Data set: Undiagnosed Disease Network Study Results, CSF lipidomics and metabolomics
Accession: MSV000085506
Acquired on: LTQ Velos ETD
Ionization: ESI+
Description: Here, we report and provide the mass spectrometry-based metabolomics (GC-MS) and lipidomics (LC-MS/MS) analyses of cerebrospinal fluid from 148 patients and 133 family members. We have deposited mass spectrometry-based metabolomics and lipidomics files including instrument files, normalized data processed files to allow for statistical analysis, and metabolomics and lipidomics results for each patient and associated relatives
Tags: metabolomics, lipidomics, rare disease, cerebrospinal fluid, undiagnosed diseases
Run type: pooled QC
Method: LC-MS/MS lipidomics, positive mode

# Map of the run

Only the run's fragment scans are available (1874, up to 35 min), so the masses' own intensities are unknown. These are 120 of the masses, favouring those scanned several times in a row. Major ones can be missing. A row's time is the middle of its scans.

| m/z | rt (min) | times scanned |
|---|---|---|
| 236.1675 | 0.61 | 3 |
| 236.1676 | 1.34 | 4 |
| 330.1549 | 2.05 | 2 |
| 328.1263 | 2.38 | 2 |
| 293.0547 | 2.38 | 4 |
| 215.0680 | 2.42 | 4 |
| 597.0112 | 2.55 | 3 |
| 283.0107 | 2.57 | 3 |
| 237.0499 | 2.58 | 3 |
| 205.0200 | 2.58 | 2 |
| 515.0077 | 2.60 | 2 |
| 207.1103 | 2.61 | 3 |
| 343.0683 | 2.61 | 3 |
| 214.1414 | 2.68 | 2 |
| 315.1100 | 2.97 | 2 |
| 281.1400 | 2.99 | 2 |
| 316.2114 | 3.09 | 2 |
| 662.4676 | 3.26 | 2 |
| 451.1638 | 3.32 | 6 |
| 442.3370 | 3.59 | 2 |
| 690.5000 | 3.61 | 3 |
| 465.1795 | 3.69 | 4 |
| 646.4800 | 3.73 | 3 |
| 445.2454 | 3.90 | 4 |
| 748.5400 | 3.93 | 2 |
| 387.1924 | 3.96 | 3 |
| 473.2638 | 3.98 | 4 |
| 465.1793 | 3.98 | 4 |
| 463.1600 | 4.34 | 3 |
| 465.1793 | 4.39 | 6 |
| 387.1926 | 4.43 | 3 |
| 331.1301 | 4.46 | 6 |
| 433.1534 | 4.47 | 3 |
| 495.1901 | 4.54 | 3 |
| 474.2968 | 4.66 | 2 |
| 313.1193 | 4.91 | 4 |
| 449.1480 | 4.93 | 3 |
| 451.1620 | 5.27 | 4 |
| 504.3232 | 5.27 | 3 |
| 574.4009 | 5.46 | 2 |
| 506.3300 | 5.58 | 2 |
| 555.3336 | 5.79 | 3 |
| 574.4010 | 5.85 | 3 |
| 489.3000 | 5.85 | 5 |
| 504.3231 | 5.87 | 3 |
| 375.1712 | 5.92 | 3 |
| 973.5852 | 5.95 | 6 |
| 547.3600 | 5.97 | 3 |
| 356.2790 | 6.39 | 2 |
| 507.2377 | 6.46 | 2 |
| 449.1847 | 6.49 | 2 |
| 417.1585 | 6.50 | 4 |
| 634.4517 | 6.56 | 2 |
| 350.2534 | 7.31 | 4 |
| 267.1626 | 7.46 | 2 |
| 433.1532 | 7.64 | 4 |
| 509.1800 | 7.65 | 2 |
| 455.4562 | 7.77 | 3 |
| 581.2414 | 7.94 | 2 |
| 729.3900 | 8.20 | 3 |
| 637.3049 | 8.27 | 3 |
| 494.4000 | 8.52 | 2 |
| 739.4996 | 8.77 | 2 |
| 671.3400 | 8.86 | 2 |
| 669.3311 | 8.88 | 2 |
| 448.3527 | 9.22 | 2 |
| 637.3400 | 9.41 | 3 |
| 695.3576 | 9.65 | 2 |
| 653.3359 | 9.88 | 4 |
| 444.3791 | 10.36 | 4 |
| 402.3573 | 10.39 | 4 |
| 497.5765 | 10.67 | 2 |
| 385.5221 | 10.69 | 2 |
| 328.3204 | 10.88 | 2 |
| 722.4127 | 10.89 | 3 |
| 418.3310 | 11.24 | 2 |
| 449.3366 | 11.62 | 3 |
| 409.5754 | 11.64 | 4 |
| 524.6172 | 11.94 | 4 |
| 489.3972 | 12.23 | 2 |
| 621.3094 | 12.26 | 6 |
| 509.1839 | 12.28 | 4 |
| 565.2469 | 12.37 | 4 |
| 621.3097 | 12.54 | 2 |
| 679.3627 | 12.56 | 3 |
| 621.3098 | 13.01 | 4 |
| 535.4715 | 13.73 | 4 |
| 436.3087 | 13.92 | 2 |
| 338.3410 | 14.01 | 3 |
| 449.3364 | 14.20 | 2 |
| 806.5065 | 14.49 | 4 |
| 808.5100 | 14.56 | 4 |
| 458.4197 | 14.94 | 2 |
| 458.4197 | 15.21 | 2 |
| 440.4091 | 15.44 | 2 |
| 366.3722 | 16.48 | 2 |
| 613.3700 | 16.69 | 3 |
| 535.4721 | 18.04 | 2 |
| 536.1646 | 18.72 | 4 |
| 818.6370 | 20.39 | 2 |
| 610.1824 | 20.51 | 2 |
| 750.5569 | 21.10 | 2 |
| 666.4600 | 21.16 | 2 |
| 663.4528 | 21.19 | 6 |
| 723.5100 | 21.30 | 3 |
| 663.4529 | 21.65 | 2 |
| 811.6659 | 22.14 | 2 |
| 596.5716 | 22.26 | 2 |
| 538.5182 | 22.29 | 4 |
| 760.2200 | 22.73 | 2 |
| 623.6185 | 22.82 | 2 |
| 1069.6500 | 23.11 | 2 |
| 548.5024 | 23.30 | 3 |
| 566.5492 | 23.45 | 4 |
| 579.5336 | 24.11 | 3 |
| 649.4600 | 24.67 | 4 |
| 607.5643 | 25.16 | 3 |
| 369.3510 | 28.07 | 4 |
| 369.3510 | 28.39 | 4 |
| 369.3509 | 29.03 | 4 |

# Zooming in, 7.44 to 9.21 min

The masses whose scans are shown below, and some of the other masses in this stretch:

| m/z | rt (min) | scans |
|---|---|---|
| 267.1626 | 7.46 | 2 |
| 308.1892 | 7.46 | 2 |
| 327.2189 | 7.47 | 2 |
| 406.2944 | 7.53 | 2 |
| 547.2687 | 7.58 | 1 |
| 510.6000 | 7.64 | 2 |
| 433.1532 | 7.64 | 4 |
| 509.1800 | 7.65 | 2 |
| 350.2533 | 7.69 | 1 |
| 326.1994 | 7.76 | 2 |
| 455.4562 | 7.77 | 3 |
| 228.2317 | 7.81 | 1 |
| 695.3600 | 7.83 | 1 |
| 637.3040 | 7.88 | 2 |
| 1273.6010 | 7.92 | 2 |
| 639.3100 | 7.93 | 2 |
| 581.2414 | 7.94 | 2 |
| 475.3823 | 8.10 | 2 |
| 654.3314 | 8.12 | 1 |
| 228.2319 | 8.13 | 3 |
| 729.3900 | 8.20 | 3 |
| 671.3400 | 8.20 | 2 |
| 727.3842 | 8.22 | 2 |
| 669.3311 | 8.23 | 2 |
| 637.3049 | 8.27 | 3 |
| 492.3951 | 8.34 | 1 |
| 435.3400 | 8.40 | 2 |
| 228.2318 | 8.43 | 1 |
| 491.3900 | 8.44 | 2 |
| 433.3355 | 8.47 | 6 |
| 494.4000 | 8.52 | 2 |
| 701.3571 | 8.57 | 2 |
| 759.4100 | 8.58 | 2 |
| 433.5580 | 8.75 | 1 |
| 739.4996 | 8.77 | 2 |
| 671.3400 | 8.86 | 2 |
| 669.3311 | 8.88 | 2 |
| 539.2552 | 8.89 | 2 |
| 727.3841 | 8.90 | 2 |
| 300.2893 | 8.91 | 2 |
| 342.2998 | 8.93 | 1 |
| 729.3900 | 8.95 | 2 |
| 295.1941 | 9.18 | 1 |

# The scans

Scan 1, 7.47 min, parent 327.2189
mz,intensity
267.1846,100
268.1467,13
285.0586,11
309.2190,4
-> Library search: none. Formula candidates: C19H27N4O+ 0.49. Neutral losses: C3H9N to 268.1467.

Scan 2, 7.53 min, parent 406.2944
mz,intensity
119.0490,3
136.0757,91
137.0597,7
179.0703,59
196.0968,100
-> [M+H]+ of C24H39NO4; probably methyl 3-(4-hydroxyphenyl)-2-(tetradecanoylamino)propanoate, CCCCCCCCCCCCCC(=O)NC(Cc1ccc(O)cc1)C(=O)OC or a near isomer. Likely class: Carboxylic acids and derivatives.
Peak assignments:
136.0757 C8H10NO+
137.0597 C8H9O2+
179.0703 C10H11O3+
196.0968 C10H14NO3+

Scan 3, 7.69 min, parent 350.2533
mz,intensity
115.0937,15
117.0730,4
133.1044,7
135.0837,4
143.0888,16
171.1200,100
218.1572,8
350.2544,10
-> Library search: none. Formula candidates: C21H36NOS+ 0.39.

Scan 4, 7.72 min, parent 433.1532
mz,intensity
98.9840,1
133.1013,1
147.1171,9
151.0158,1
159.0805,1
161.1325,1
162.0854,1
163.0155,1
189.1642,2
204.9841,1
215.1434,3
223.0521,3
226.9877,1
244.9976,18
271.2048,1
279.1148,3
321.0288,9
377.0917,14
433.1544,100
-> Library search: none. No formula scored well. Neutral losses: C4H8 to 377.0917. Low-mass fragments fit 147.1171 C11H15+.

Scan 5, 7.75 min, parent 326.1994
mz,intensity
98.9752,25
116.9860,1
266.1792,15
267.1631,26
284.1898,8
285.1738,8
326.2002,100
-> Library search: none. No formula scored well. Neutral losses: C2H2O to 284.1898, C2H4O2 to 266.1792.

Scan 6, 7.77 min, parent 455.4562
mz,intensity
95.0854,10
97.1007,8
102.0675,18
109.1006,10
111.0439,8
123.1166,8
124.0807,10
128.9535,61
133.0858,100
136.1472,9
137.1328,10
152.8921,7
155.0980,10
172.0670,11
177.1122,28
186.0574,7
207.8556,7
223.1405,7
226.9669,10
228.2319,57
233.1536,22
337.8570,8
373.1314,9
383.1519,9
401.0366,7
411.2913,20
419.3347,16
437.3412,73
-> The ion at 228.2319 would be the monomer if this is a proton-bound dimer. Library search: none. No formula scored well. Low-mass fragments fit 137.1328 C10H17+, 123.1166 C9H15+, 97.1007 C7H13+, 95.0854 C7H11+.

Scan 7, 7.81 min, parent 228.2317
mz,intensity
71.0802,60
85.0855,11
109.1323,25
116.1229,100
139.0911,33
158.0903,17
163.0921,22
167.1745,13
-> Best ion formula, uncertain: C14H30NO+. This scan alone may not settle the call.

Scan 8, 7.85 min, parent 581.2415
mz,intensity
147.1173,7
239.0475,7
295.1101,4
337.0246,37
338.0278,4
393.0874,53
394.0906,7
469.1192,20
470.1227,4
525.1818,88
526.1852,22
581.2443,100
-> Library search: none. No formula scored well. Neutral losses: C4H8 to 525.1818. Low-mass fragments fit 147.1173 C11H15+.

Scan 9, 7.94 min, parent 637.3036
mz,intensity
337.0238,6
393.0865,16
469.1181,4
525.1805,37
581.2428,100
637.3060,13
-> Best ion formula, uncertain: C33H51O8P2+. This ion alone may not settle the call.
Peak assignments:
393.0865 C15H23O8P2+
469.1181 C21H27O8P2+
525.1805 C25H35O8P2+
581.2428 C29H43O8P2+ loss of C4H8
637.3060 precursor

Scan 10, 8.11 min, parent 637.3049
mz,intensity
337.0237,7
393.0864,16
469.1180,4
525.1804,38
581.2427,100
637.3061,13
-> Best ion formula, uncertain: C33H51O8P2+. This ion alone may not settle the call.
Peak assignments:
337.0237 C11H15O8P2+
393.0864 C15H23O8P2+
469.1180 C21H27O8P2+
525.1804 C25H35O8P2+
581.2427 C29H43O8P2+ loss of C4H8
637.3061 precursor

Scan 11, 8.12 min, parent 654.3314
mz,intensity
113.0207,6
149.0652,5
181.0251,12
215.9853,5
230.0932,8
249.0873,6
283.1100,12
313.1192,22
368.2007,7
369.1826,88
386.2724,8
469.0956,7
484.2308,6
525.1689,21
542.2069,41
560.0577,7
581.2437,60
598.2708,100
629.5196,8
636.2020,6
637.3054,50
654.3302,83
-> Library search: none. Formula candidates: C42H44N3O4+ 0.22; C40H45N3NaO4+ 0.09. Neutral losses: NH3 to 637.3054, C4H8 to 598.2708.

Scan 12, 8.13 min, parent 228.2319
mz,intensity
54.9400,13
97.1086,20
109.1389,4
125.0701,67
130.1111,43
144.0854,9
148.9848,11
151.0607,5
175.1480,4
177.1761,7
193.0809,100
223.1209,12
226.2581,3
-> Best ion formula, uncertain: C14H30NO+. This scan alone may not settle the call.

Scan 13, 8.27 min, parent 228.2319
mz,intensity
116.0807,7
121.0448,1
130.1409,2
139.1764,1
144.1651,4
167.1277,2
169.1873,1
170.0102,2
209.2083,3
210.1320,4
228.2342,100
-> Best ion formula, uncertain: C14H30NO+. This scan alone may not settle the call.

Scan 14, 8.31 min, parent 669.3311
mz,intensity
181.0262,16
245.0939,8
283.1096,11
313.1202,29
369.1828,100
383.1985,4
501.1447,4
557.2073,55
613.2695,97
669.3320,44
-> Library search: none. Formula candidates: C41H46N2NaO5+ 0.29. Neutral losses: C4H8 to 613.2695.

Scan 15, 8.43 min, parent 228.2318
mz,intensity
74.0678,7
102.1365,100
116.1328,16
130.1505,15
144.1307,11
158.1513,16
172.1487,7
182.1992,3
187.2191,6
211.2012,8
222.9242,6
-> Best ion formula, uncertain: C14H30NO+. This scan alone may not settle the call.

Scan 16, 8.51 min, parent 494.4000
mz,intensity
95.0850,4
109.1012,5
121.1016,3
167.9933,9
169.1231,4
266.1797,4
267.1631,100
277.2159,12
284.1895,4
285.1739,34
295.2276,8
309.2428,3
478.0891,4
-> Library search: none. Formula candidates: C33H52NO2+ 0.75. Assuming C33H52NO2+: assigned product ions: 277.2159 C18H29O2+, 109.1012 C8H13+.

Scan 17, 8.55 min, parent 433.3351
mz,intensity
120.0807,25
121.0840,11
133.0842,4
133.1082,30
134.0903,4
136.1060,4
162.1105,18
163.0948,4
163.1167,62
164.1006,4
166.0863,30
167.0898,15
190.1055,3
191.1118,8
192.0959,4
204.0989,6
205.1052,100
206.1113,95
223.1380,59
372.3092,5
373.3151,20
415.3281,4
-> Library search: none. No formula scored well. Neutral losses: C2H4O2 to 373.3151. Low-mass fragments fit 120.0807 C8H10N+. Possible markers: 120.0807 (phenylalanine immonium).

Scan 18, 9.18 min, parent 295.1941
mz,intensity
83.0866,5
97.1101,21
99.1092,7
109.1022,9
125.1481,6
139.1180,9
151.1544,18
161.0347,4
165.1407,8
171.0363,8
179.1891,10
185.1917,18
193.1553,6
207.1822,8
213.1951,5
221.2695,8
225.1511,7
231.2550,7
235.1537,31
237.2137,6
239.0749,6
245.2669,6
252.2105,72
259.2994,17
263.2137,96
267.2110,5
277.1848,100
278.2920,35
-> Best ion formula, uncertain: C14H31O4S+.

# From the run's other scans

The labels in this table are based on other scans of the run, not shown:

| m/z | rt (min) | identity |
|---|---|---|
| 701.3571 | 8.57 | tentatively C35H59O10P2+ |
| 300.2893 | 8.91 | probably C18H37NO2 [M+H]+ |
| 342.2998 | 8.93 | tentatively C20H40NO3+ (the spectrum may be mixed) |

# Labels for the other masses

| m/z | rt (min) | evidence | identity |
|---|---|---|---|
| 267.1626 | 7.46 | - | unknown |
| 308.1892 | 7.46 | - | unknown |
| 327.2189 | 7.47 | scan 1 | unknown |
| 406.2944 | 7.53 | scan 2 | likely methyl 3-(4-hydroxyphenyl)-2-(tetradecanoylamino)propanoate or an isomer, C24H39NO4 [M+H]+ |
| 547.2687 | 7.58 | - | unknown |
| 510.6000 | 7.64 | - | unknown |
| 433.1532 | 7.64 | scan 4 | unknown |
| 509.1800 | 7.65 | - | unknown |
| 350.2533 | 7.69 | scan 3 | unknown |
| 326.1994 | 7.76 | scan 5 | unknown |
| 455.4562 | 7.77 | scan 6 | unknown |
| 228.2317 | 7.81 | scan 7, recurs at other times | tentatively C14H30NO+ (perhaps background, or a peak's tail) |
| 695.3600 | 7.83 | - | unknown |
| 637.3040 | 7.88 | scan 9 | tentatively C33H51O8P2+ |
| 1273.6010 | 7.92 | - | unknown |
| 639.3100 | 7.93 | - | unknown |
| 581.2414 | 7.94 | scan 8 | unknown |
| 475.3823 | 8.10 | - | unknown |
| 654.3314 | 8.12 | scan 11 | unknown |
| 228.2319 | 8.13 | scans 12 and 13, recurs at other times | tentatively C14H30NO+ (perhaps background, or a peak's tail) |
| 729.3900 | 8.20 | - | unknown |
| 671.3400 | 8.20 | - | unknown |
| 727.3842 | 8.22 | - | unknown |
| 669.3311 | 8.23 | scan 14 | unknown |
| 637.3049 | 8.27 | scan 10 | tentatively C33H51O8P2+ |
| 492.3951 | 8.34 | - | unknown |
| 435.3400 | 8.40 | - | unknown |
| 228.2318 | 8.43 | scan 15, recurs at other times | tentatively C14H30NO+ (perhaps background, or a peak's tail) |
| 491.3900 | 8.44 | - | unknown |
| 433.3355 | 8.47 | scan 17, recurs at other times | unknown (perhaps background, or a peak's tail) |
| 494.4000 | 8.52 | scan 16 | unknown |
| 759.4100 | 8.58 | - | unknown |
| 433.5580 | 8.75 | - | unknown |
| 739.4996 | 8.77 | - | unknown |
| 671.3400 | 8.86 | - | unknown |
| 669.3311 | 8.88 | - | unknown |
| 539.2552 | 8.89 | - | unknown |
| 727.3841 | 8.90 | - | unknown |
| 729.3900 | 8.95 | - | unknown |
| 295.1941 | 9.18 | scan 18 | tentatively C14H31O4S+ |